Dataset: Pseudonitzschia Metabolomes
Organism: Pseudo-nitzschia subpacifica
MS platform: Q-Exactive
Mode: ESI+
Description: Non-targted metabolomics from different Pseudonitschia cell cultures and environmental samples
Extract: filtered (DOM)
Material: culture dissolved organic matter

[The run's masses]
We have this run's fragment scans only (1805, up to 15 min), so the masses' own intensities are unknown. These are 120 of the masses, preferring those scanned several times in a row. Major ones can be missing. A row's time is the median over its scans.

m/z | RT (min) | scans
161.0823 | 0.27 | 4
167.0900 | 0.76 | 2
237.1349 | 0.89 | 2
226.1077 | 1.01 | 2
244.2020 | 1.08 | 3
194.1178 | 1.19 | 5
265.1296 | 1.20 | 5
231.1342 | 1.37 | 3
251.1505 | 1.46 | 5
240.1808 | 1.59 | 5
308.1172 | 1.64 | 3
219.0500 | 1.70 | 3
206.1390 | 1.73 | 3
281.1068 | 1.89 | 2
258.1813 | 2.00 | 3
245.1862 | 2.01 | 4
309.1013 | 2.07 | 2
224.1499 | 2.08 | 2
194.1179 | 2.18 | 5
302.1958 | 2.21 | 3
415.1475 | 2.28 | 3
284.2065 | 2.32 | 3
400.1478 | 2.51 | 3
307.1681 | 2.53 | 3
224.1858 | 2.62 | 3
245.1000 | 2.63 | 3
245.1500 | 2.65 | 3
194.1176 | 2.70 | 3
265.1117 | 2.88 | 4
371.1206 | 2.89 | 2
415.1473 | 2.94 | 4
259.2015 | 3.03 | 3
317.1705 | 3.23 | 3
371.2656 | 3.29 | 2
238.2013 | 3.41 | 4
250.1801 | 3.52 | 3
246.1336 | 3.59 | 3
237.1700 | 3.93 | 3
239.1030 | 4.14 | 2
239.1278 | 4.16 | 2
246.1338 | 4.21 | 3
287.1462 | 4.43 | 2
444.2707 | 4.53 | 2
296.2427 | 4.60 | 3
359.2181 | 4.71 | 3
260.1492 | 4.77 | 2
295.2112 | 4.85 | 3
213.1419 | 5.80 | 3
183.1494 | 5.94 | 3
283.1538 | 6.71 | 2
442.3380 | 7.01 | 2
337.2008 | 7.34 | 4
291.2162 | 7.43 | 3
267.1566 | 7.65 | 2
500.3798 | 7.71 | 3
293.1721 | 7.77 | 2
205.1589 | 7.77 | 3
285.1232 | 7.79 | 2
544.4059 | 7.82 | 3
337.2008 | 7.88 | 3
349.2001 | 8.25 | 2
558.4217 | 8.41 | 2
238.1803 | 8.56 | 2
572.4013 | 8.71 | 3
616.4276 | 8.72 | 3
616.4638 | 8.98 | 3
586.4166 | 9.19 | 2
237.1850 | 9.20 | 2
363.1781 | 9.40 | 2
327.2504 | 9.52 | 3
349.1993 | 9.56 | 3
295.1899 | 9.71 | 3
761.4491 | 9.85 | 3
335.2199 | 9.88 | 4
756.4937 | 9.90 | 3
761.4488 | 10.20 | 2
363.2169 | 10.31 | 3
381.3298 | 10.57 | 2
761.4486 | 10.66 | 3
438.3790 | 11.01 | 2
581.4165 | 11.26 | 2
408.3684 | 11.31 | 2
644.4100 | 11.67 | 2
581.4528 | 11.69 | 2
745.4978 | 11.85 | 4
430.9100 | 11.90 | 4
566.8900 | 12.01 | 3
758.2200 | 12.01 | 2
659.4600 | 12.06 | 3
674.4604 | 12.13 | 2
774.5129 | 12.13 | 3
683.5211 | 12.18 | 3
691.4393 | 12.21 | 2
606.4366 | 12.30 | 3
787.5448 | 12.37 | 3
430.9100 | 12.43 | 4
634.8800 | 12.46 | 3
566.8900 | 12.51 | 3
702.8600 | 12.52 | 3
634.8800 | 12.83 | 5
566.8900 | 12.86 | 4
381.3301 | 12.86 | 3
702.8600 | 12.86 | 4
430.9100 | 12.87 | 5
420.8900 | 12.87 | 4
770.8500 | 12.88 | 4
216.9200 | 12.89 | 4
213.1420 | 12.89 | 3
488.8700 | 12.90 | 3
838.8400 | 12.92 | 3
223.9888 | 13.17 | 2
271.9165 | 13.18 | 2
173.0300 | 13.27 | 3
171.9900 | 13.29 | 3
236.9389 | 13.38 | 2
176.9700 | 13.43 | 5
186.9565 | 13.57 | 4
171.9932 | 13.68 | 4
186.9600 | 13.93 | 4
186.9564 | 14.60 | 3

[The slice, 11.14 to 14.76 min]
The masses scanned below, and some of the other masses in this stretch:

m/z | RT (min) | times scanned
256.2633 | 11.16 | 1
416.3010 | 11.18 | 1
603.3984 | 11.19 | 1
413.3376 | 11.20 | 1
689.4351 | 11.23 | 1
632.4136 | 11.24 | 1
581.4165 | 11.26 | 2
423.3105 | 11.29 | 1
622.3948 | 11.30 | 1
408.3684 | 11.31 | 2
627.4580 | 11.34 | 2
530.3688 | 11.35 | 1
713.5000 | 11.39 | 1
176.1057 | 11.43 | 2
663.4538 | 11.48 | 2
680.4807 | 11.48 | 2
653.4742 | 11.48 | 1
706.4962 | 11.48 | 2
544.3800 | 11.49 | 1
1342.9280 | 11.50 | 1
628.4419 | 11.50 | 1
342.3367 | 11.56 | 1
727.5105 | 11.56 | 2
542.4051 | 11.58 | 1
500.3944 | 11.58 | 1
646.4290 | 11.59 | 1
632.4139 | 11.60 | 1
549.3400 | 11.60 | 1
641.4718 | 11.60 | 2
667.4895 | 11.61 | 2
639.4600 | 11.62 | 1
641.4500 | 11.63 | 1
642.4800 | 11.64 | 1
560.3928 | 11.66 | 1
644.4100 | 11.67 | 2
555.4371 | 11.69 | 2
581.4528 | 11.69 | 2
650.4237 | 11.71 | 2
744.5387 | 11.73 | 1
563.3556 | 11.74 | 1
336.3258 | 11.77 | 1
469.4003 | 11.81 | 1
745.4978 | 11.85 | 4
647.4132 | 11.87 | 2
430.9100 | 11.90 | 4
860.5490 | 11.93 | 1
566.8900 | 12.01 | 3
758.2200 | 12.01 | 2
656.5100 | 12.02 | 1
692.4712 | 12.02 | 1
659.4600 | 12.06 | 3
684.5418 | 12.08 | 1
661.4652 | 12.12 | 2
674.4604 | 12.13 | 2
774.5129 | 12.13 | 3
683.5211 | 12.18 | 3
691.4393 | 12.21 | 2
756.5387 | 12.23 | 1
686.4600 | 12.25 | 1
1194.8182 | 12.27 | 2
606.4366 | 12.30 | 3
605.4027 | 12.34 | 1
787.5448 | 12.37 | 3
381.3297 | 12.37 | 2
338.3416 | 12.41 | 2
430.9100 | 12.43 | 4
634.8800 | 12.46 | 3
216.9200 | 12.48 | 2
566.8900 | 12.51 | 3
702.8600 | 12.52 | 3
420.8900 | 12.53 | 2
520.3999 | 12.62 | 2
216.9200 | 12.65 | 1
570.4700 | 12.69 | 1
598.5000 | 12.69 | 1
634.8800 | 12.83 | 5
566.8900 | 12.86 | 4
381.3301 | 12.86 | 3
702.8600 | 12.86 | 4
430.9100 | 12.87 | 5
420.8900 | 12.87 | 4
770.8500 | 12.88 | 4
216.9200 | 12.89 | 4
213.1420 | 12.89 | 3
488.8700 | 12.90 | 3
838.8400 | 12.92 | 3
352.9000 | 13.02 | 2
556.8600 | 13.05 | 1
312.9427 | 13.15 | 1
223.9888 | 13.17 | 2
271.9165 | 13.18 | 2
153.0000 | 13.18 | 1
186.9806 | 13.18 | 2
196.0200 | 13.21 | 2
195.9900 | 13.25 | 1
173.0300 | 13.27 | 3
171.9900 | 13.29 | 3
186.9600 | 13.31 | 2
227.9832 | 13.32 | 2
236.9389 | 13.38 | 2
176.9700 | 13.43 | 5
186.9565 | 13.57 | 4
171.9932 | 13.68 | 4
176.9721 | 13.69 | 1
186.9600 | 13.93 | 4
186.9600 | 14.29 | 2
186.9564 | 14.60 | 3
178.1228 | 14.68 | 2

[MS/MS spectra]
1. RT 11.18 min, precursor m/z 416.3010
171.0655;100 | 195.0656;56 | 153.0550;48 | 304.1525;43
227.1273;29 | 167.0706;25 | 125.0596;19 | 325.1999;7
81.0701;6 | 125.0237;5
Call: The ion is C22H42NO6+. This scan alone may not settle the call.
Fragment ions: m/z 81.0701 C6H9+ | m/z 125.0237 C6H5O3+ | m/z 125.0596 C7H9O2+ | m/z 153.0550 C8H9O3+ | m/z 167.0706 C9H11O3+ | m/z 171.0655 C8H11O4+ | m/z 195.0656 C10H11O4+ | m/z 227.1273 C12H19O4+

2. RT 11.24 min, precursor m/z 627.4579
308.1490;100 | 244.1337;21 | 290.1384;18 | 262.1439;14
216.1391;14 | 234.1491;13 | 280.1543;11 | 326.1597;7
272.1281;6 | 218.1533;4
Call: Ranked ion formulas (unconfirmed): C34H63N2O8+, score 0.58. Assuming C34H63N2O8+: fragment formulas: 326.1597 C16H24NO6+, 308.1490 C16H22NO5+, 290.1384 C16H20NO4+, 280.1543 C15H22NO4+, 272.1281 C16H18NO3+, 262.1439 C15H20NO3+, 244.1337 C15H18NO2+, 234.1491 C14H20NO2+, 216.1391 C14H18NO+.

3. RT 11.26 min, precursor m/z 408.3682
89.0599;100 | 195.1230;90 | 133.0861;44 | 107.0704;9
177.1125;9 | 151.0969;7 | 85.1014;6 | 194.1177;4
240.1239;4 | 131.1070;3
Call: [M+NH4]+ of C22H46O5; a weak lead is 2-[2-[2-(2-tetradecoxyethoxy)ethoxy]ethoxy]ethanol, CCCCCCCCCCCCCCOCCOCCOCCOCCO or something close to it.
Fragment ions: m/z 85.1014 C6H13+ | m/z 107.0704 C4H11O3+ | m/z 151.0969 C6H15O4+ | m/z 195.1230 C8H19O5+

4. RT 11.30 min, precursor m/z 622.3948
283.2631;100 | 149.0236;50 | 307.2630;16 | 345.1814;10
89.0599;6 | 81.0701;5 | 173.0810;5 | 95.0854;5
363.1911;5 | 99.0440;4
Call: By mass alone: 173.0810 C8H13O4+, 89.0599 C4H9O2+, 81.0701 C6H9+.

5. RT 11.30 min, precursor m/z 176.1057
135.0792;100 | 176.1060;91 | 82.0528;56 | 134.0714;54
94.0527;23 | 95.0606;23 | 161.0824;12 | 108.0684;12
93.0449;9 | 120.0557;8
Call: By mass alone: 161.0824 C8H9N4+, 134.0714 C7H8N3+, 120.0557 C6H6N3+.

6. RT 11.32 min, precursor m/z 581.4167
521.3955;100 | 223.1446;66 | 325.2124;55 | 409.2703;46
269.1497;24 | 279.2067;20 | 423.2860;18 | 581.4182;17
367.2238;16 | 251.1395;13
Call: Ion C32H57N2O7+, likely [M+H]+ of C32H56N2O7; structure open. This ion alone may not settle the call.
Fragment ions: m/z 223.1446 C12H19N2O2+ | m/z 251.1395 C13H19N2O3+ | m/z 269.1497 C13H21N2O4+ | m/z 279.2067 C16H27N2O2+ | m/z 325.2124 C17H29N2O4+ | m/z 367.2238 C19H31N2O5+ | m/z 409.2703 C22H37N2O5+ | m/z 423.2860 C23H39N2O5+ | m/z 521.3955 C30H53N2O5+ (loss of C2H4O2) | m/z 581.4182 C32H57N2O7+ (precursor)

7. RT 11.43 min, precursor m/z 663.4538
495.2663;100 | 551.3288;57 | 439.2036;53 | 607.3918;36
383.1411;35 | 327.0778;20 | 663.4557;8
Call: Neutral formula C42H63O4P ([M+H]+); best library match Tris(2,4-di-tert-butylphenyl)phosphate, SMILES CC(C)(C)c1cc(C(C)(C)C)ccc1OP(=O)(Oc1ccc(C(C)(C)C)cc1C(C)(C)C)Oc1ccc(C(C)(C)C)cc1C(C)(C)C.
Fragment ions: m/z 383.1411 C22H24O4P+ | m/z 439.2036 C26H32O4P+ | m/z 495.2663 C30H40O4P+ | m/z 551.3288 C34H48O4P+ | m/z 607.3918 C38H56O4P+ (loss of C4H8) | m/z 663.4557 C42H64O4P+ (precursor)

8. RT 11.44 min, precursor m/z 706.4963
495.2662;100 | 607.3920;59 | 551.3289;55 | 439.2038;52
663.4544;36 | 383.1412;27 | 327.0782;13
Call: Ranked ion formulas (unconfirmed): C44H69NO4P+, score 0.15.

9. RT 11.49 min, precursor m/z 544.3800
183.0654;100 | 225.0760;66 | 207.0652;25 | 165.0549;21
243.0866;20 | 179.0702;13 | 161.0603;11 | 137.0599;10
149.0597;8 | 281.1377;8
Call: By mass alone: 137.0599 C8H9O2+. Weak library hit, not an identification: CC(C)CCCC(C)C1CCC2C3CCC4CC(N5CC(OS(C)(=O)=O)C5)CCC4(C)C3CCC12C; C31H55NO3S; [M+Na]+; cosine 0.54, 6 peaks.

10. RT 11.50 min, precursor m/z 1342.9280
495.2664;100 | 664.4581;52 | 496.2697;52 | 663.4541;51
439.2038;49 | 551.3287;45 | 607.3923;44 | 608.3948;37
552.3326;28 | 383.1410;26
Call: Appears at about the same time as scan 7, and the two masses fit one molecule, C42H63O4P, as [M+H]+ there and [2M+NH4]+ here. That would make the ion C84H130NO8P2+.

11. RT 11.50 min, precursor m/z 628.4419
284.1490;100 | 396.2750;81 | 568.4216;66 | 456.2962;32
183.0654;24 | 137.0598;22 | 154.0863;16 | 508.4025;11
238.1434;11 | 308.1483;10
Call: Ion C34H62NO9+, likely [M+H]+ of C34H61NO9; structure open.
Fragment ions: m/z 137.0598 C8H9O2+ | m/z 154.0863 C8H12NO2+ | m/z 183.0654 C9H11O4+ | m/z 238.1434 C13H20NO3+ | m/z 284.1490 C14H22NO5+ | m/z 396.2750 C22H38NO5+ | m/z 456.2962 C24H42NO7+ | m/z 568.4216 C32H58NO7+ (loss of C2H4O2)

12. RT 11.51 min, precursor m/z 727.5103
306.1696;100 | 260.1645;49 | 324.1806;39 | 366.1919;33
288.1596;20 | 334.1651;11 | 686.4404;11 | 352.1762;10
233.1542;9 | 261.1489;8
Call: Ranked ion formulas (unconfirmed): C39H71N2O10+, score 0.55. Assuming C39H71N2O10+: assigned ions: 366.1919 C19H28NO6+, 352.1762 C18H26NO6+, 334.1651 C18H24NO5+, 324.1806 C17H26NO5+, 306.1696 C17H24NO4+, 288.1596 C17H22NO3+, 261.1489 C16H21O3+, 260.1645 C16H22NO2+, 233.1542 C15H21O2+.

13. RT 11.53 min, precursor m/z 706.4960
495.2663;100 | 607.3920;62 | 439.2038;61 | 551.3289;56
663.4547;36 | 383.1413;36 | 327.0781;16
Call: Ranked ion formulas (unconfirmed): C44H69NO4P+, score 0.13.

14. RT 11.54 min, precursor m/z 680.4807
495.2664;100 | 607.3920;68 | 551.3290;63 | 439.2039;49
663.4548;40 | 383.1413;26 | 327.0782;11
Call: Elutes with scan 7, and together they fit one molecule, C42H63O4P, as [M+H]+ there and [M+NH4]+ here. [M+NH4]+ of C42H63O4P, probably Tris(2,4-di-tert-butylphenyl)phosphate, CC(C)(C)c1ccc(OP(=O)(Oc2ccc(C(C)(C)C)cc2C(C)(C)C)Oc2ccc(C(C)(C)C)cc2C(C)(C)C)c(C(C)(C)C)c1. Likely class: Organic phosphoric acids and derivatives.
Ranked candidates for C42H63O4P [M+NH4]+: Tris(2,4-di-tert-butylphenyl)phosphate, CC(C)(C)c1ccc(OP(=O)(Oc2ccc(C(C)(C)C)cc2C(C)(C)C)Oc2ccc(C(C)(C)C)cc2C(C)(C)C)c(C(C)(C)C)c1, p=84% | other, p=16%
Fragment ions: m/z 327.0782 C18H16O4P+ | m/z 383.1413 C22H24O4P+ | m/z 439.2039 C26H32O4P+ | m/z 495.2664 C30H40O4P+ | m/z 551.3290 C34H48O4P+ | m/z 607.3920 C38H56O4P+ (loss of C4H11N) | m/z 663.4548 C42H64O4P+ (loss of NH3)

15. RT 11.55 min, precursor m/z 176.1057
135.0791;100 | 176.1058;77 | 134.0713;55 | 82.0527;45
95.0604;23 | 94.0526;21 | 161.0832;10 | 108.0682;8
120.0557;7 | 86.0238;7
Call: By mass alone: 134.0713 C7H8N3+, 120.0557 C6H6N3+.

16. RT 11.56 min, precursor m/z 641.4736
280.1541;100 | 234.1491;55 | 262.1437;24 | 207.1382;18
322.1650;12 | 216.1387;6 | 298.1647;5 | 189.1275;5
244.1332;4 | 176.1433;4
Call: Tentative composition C35H65N2O8+.
Fragment ions: m/z 189.1275 C13H17O+ | m/z 207.1382 C13H19O2+ | m/z 216.1387 C14H18NO+ | m/z 234.1491 C14H20NO2+ | m/z 244.1332 C15H18NO2+ | m/z 262.1437 C15H20NO3+ | m/z 280.1541 C15H22NO4+ | m/z 298.1647 C15H24NO5+ | m/z 322.1650 C17H24NO5+

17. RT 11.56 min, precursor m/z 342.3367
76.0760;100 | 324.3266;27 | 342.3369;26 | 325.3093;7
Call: [M+H]+ of C21H43NO2; a weak lead is N-(2-hydroxypropyl)octadecanamide, CCCCCCCCCCCCCCCCCC(=O)NCC(C)O or something close to it. Likely class: Fatty Acyls.
Fragment ions: m/z 76.0760 C3H10NO+ | m/z 324.3266 C21H42NO+ (loss of H2O) | m/z 342.3369 C21H44NO2+ (precursor)

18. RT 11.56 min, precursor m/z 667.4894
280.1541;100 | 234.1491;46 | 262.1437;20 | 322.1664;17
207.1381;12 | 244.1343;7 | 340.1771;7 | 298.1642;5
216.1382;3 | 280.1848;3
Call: Tentative composition C37H67N2O8+.
Fragment ions: m/z 207.1381 C13H19O2+ | m/z 234.1491 C14H20NO2+ | m/z 244.1343 C15H18NO2+ | m/z 262.1437 C15H20NO3+ | m/z 280.1541 C15H22NO4+ | m/z 298.1642 C15H24NO5+ | m/z 322.1664 C17H24NO5+ | m/z 340.1771 C17H26NO6+

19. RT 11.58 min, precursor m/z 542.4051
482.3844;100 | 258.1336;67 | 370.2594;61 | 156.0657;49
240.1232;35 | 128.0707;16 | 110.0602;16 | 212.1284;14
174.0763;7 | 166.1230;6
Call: Ion C30H56NO7+, likely [M+H]+ of C30H55NO7; structure open.
Fragment ions: m/z 110.0602 C6H8NO+ | m/z 128.0707 C6H10NO2+ | m/z 156.0657 C7H10NO3+ | m/z 166.1230 C10H16NO+ | m/z 174.0763 C7H12NO4+ | m/z 212.1284 C11H18NO3+ | m/z 240.1232 C12H18NO4+ | m/z 258.1336 C12H20NO5+ | m/z 370.2594 C20H36NO5+ | m/z 482.3844 C28H52NO5+ (loss of C2H4O2)

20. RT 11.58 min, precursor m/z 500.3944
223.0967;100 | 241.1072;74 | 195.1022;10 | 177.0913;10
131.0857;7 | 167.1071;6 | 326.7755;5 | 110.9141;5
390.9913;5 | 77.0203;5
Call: Ranked ion formulas (unconfirmed): C28H54NO6+, score 0.84. Assuming C28H54NO6+: assigned ions: 241.1072 C12H17O5+, 223.0967 C12H15O4+, 195.1022 C11H15O3+, 177.0913 C11H13O2+, 167.1071 C10H15O2+, 131.0857 C10H11+.

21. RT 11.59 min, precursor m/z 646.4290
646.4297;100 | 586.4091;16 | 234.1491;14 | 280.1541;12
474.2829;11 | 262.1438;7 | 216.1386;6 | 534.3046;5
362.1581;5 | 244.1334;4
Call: Ion C35H61NNaO8+, likely [M+Na]+ of C35H61NO8; structure open.
Fragment ions: m/z 216.1386 C14H18NO+ | m/z 234.1491 C14H20NO2+ | m/z 244.1334 C15H18NO2+ | m/z 262.1438 C15H20NO3+ | m/z 280.1541 C15H22NO4+ | m/z 362.1581 C17H25NNaO6+ | m/z 474.2829 C25H41NNaO6+ | m/z 534.3046 C27H45NNaO8+ | m/z 586.4091 C33H57NNaO6+ (loss of C2H4O2) | m/z 646.4297 C35H61NNaO8+ (precursor)

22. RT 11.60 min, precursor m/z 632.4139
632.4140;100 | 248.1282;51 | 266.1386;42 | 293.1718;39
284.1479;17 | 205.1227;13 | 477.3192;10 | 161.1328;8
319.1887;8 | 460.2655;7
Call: Tentative composition C34H59NNaO8+. This ion alone may not settle the call.
Fragment ions: m/z 161.1328 C12H17+ | m/z 205.1227 C13H17O2+ | m/z 248.1282 C14H18NO3+ | m/z 266.1386 C14H20NO4+ | m/z 284.1479 C12H23NNaO5+ | m/z 293.1718 C15H26NaO4+ | m/z 319.1887 C17H28NaO4+ | m/z 477.3192 C26H46NaO6+ | m/z 632.4140 C34H59NNaO8+ (precursor)

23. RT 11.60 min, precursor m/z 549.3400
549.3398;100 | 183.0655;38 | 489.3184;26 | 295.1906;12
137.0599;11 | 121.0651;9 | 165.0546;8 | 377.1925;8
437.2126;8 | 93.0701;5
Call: Tentative composition C29H50NaO8+. This ion alone may not settle the call.
Fragment ions: m/z 93.0701 C7H9+ | m/z 121.0651 C8H9O+ | m/z 137.0599 C8H9O2+ | m/z 165.0546 C9H9O3+ | m/z 183.0655 C9H11O4+ | m/z 295.1906 C17H27O4+ | m/z 489.3184 C27H46NaO6+ (loss of C2H4O2) | m/z 549.3398 C29H50NaO8+ (precursor)

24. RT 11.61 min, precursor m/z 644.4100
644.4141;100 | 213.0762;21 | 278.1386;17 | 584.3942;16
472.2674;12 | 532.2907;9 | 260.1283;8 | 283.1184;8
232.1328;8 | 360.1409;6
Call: Unknown.

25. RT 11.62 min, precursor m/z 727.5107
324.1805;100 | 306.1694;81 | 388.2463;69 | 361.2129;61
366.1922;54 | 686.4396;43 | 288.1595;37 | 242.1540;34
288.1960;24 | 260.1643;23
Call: Ranked ion formulas (unconfirmed): C39H71N2O10+, score 0.44.

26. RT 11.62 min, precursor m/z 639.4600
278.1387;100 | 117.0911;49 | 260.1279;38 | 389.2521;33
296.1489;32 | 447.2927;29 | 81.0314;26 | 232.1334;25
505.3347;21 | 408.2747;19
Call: By mass alone: 117.0911 C6H13O2+.

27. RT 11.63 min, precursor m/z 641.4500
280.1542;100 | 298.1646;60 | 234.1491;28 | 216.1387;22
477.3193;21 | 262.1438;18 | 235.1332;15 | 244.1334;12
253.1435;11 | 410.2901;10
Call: Tentative composition C36H62N2NaO6+. This ion alone may not settle the call.
Fragment ions: m/z 216.1387 C14H18NO+ | m/z 234.1491 C14H20NO2+ | m/z 235.1332 C14H19O3+ | m/z 244.1334 C15H18NO2+ | m/z 253.1435 C14H21O4+ | m/z 262.1438 C15H20NO3+ | m/z 280.1542 C15H22NO4+ | m/z 298.1646 C15H24NO5+ | m/z 410.2901 C23H40NO5+ | m/z 477.3193 C26H46NaO6+

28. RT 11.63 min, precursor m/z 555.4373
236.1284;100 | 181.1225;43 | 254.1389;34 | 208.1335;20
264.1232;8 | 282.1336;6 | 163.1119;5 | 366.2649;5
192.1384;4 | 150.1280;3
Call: Ion C31H59N2O6+; neutral C31H55NO6, RDBE 5; structure open.
Fragment ions: m/z 163.1119 C11H15O+ | m/z 181.1225 C11H17O2+ | m/z 208.1335 C12H18NO2+ | m/z 236.1284 C13H18NO3+ | m/z 254.1389 C13H20NO4+ | m/z 264.1232 C14H18NO4+ | m/z 282.1336 C14H20NO5+ | m/z 366.2649 C21H36NO4+

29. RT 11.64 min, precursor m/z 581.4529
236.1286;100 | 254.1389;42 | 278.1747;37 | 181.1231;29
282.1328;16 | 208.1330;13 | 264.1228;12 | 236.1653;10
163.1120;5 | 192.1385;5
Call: Tentative composition C33H61N2O6+.
Fragment ions: m/z 163.1120 C11H15O+ | m/z 181.1231 C11H17O2+ | m/z 192.1385 C12H18NO+ | m/z 208.1330 C12H18NO2+ | m/z 236.1286 C13H18NO3+ | m/z 236.1653 C14H22NO2+ | m/z 254.1389 C13H20NO4+ | m/z 264.1228 C14H18NO4+ | m/z 278.1747 C16H24NO3+

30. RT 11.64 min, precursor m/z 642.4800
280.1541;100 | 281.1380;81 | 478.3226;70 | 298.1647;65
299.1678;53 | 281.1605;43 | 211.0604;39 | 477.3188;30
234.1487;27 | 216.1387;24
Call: Unknown.

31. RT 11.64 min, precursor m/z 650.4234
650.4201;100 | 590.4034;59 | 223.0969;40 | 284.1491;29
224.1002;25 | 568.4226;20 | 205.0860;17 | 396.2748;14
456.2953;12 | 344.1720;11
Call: Precursor loses C2H4O2 to 590.4034.

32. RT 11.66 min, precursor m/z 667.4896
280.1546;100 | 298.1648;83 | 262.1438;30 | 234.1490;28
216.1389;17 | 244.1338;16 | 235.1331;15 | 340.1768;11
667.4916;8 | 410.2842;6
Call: Tentative composition C37H67N2O8+.
Fragment ions: m/z 216.1389 C14H18NO+ | m/z 234.1490 C14H20NO2+ | m/z 235.1331 C14H19O3+ | m/z 244.1338 C15H18NO2+ | m/z 262.1438 C15H20NO3+ | m/z 280.1546 C15H22NO4+ | m/z 298.1648 C15H24NO5+ | m/z 340.1768 C17H26NO6+ | m/z 667.4916 C37H67N2O8+ (precursor)

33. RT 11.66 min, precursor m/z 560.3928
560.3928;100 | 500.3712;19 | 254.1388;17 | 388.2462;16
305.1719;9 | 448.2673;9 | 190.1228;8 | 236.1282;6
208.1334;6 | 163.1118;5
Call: Tentative composition C31H55NNaO6+.
Fragment ions: m/z 163.1118 C11H15O+ | m/z 190.1228 C12H16NO+ | m/z 208.1334 C12H18NO2+ | m/z 236.1282 C13H18NO3+ | m/z 254.1388 C13H20NO4+ | m/z 305.1719 C16H26NaO4+ | m/z 388.2462 C21H35NNaO4+ | m/z 448.2673 C23H39NNaO6+ | m/z 500.3712 C29H51NNaO4+ (loss of C2H4O2) | m/z 560.3928 C31H55NNaO6+ (precursor)

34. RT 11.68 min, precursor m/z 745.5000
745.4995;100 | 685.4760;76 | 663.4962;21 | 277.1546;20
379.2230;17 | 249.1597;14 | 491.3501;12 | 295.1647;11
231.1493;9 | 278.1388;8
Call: Ion C40H70N2NaO9+, likely [M+Na]+ of C40H70N2O9; structure open.
Fragment ions: m/z 231.1493 C14H19N2O+ | m/z 249.1597 C14H21N2O2+ | m/z 277.1546 C15H21N2O3+ | m/z 278.1388 C15H20NO4+ | m/z 295.1647 C15H23N2O4+ | m/z 379.2230 C20H31N2O5+ | m/z 663.4962 C38H67N2O7+ (loss of C2H3NaO2) | m/z 685.4760 C38H66N2NaO7+ (loss of C2H4O2) | m/z 745.4995 C40H70N2NaO9+ (precursor)

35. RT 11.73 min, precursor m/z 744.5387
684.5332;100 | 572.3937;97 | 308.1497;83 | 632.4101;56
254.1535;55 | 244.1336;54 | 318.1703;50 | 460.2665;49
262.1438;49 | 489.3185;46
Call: Ranked ion formulas (unconfirmed): C42H75NNaO8+, score 0.17.

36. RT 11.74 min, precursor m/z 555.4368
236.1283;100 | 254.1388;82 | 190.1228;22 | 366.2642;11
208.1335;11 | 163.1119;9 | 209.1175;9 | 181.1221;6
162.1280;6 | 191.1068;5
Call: Tentative composition C31H59N2O6+.
Fragment ions: m/z 162.1280 C11H16N+ | m/z 163.1119 C11H15O+ | m/z 181.1221 C11H17O2+ | m/z 190.1228 C12H16NO+ | m/z 191.1068 C12H15O2+ | m/z 208.1335 C12H18NO2+ | m/z 209.1175 C12H17O3+ | m/z 236.1283 C13H18NO3+ | m/z 254.1388 C13H20NO4+ | m/z 366.2642 C21H36NO4+

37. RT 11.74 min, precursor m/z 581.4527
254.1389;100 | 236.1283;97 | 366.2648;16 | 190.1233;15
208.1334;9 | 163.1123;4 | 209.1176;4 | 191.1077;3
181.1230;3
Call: Tentative composition C33H61N2O6+.
Fragment ions: m/z 163.1123 C11H15O+ | m/z 190.1233 C12H16NO+ | m/z 208.1334 C12H18NO2+ | m/z 209.1176 C12H17O3+ | m/z 236.1283 C13H18NO3+ | m/z 254.1389 C13H20NO4+ | m/z 366.2648 C21H36NO4+

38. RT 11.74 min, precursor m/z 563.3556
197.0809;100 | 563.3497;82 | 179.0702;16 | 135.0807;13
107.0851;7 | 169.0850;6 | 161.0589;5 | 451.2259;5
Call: By mass alone: 135.0807 C9H11O+, 107.0851 C8H11+.

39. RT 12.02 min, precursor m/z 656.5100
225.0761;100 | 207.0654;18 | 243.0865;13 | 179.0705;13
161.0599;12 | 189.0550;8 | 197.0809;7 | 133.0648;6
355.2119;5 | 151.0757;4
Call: Ion C37H70NO8+, likely [M+NH4]+ of C37H66O8; structure open.
Fragment ions: m/z 133.0648 C9H9O+ | m/z 161.0599 C10H9O2+ | m/z 179.0705 C10H11O3+ | m/z 189.0550 C11H9O3+ | m/z 197.0809 C10H13O4+ | m/z 207.0654 C11H11O4+ | m/z 225.0761 C11H13O5+ | m/z 243.0865 C11H15O6+ | m/z 355.2119 C19H31O6+

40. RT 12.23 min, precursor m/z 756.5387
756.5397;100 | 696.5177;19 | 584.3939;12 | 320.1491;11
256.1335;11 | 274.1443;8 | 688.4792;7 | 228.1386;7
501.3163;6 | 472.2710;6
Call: Precursor loses C2H4O2 to 696.5177. Ranked ion formulas (unconfirmed): C38H79NO11P+, score 0.35.

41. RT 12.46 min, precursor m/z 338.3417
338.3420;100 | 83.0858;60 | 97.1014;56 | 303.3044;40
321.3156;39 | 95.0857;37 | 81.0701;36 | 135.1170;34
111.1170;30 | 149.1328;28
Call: Ion C22H44NO+, likely [M+H]+ of C22H43NO; structure open. Likely class: Fatty Acyls.
Fragment ions: m/z 81.0701 C6H9+ | m/z 83.0858 C6H11+ | m/z 95.0857 C7H11+ | m/z 97.1014 C7H13+ | m/z 111.1170 C8H15+ | m/z 135.1170 C10H15+ | m/z 149.1328 C11H17+ | m/z 303.3044 C22H39+ (loss of H2O + NH3) | m/z 321.3156 C22H41O+ (loss of NH3) | m/z 338.3420 C22H44NO+ (precursor)

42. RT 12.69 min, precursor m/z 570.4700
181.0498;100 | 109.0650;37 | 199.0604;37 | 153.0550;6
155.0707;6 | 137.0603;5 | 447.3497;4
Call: By mass alone: 155.0707 C8H11O3+, 153.0550 C8H9O3+, 109.0650 C7H9O+.

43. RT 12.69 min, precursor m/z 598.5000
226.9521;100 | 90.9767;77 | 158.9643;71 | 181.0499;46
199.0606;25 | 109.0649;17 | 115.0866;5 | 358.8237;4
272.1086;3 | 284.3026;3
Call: Reads as inorganic or metal-containing ion.

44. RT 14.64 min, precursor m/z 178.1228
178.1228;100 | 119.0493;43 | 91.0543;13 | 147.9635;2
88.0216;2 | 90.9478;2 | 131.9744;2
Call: The ion is C11H16NO+.
Ranked candidates for C11H16NO [M]+: trimethyl(phenacyl)azanium, C[N+](C)(C)CC(=O)c1ccccc1, p=51% | other, p=49%
Fragment ions: m/z 91.0543 C7H7+ (loss of C4H9NO) | m/z 119.0493 C8H7O+ (loss of C3H9N) | m/z 178.1228 C11H16NO+ (precursor)

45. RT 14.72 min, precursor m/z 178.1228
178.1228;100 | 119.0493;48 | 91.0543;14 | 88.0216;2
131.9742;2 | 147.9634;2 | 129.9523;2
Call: The ion is C11H16NO+.
Ranked candidates for C11H16NO [M]+: trimethyl(phenacyl)azanium, C[N+](C)(C)CC(=O)c1ccccc1, p=51% | other, p=49%
Fragment ions: m/z 91.0543 C7H7+ (loss of C4H9NO) | m/z 119.0493 C8H7O+ (loss of C3H9N) | m/z 178.1228 C11H16NO+ (precursor)

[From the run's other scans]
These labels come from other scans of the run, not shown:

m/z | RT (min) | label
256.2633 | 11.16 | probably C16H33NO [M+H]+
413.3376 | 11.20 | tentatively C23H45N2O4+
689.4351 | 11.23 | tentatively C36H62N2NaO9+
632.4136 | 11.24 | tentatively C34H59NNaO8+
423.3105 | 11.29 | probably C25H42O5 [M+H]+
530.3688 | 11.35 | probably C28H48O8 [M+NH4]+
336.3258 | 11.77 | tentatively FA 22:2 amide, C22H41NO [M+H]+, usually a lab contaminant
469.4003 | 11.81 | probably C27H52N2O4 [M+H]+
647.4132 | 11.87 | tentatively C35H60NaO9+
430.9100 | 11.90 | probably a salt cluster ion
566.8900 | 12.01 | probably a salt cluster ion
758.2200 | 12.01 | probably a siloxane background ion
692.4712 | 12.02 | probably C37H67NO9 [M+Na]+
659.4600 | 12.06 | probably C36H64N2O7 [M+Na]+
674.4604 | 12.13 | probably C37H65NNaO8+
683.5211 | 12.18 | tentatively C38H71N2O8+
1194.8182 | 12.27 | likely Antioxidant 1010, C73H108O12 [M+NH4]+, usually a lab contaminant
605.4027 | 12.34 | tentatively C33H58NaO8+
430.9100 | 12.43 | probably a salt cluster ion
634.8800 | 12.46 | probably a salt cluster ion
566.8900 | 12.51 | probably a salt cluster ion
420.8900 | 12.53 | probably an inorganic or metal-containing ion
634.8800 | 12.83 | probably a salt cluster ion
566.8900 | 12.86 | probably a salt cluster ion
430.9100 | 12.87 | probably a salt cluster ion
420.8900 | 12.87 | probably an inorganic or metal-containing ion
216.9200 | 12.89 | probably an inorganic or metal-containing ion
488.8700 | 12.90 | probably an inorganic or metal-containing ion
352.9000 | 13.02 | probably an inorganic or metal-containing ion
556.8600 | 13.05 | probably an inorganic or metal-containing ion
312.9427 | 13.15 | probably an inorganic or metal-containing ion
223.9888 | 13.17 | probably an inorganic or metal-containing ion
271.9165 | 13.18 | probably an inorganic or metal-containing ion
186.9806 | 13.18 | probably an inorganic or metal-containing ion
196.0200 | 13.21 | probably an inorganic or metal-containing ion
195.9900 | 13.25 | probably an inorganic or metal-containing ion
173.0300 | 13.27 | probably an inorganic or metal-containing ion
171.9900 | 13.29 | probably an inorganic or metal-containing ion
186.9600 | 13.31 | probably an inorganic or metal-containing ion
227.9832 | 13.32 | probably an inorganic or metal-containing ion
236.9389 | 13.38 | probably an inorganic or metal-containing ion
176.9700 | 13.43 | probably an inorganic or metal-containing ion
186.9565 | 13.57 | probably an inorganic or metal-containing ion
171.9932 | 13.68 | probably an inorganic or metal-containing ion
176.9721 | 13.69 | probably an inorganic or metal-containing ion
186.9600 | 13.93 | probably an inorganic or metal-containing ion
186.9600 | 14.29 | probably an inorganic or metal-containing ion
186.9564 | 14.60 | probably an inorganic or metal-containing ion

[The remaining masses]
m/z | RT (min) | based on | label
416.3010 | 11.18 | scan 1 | probably C22H42NO6+
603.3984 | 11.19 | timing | probably [M+Na]+ of the molecule that gives 581.4165 (C32H56N2O7)
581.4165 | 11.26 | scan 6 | probably C32H56N2O7 [M+H]+
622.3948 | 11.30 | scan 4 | unknown
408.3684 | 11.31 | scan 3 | tentatively 2-[2-[2-(2-tetradecoxyethoxy)ethoxy]ethoxy]ethanol or an isomer, C22H46O5 [M+NH4]+, usually a lab contaminant
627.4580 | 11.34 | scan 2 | unknown
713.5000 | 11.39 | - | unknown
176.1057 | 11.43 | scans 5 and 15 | unknown
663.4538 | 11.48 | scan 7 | putatively Tris(2,4-di-tert-butylphenyl)phosphate, C42H63O4P [M+H]+, usually a lab contaminant
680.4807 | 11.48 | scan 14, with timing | probably [M+NH4]+ of the molecule that gives 663.4538 (putatively Tris(2,4-di-tert-butylphenyl)phosphate), usually a lab contaminant
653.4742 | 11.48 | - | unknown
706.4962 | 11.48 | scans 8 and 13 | unknown
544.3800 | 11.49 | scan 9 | unknown
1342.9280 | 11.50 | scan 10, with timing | probably [2M+NH4]+ of the molecule that gives 663.4538 (putatively Tris(2,4-di-tert-butylphenyl)phosphate), usually a lab contaminant
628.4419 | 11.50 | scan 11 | probably C34H61NO9 [M+H]+
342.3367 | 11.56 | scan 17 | tentatively N-(2-hydroxypropyl)octadecanamide or an isomer, C21H43NO2 [M+H]+
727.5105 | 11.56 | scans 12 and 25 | unknown
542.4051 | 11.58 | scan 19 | probably C30H55NO7 [M+H]+
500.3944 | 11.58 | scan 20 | unknown
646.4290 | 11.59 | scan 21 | probably C35H61NO8 [M+Na]+
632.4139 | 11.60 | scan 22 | tentatively C34H59NNaO8+
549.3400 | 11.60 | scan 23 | tentatively C29H50NaO8+
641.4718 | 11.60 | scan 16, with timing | probably [M+NH4]+ of the molecule that gives 646.4290 (C35H61NO8)
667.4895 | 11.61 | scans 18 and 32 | tentatively C37H67N2O8+
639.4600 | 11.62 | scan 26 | unknown
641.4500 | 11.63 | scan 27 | tentatively C36H62N2NaO6+
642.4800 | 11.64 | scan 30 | unknown
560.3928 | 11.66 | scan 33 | tentatively C31H55NNaO6+
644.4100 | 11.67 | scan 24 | unknown
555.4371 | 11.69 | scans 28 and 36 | C31H59N2O6+
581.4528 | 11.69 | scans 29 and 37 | tentatively C33H61N2O6+
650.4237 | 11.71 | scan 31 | unknown
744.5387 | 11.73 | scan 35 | unknown
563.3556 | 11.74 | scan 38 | unknown
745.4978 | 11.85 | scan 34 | probably C40H70N2O9 [M+Na]+
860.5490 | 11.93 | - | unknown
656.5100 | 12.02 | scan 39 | probably C37H66O8 [M+NH4]+
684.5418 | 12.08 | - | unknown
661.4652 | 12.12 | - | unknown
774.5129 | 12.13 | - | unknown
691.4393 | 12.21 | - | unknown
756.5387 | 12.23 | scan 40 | unknown
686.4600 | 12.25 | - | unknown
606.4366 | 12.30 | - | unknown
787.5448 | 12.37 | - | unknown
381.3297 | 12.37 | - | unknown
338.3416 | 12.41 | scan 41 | probably C22H43NO [M+H]+
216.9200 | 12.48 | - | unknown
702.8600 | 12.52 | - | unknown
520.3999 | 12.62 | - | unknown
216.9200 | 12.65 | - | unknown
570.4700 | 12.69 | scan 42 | unknown
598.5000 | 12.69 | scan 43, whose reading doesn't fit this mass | unknown
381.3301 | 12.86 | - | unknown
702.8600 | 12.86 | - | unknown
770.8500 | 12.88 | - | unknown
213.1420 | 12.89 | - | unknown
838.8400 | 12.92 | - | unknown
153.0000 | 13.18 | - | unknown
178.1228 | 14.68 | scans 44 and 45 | C11H16NO+

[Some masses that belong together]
- At 11.26 min, 2 masses probably come from one molecule, C32H56N2O7: 581.4165 [M+H]+ and 603.3984 [M+Na]+.
- At 11.48 min, 3 masses probably come from one molecule, putatively Tris(2,4-di-tert-butylphenyl)phosphate (C42H63O4P), usually a lab contaminant: 663.4538 [M+H]+, 680.4807 [M+NH4]+ and 1342.9280 [2M+NH4]+.
- At 11.59 min, 2 masses probably come from one molecule, C35H61NO8: 646.4290 [M+Na]+ and 641.4718 [M+NH4]+.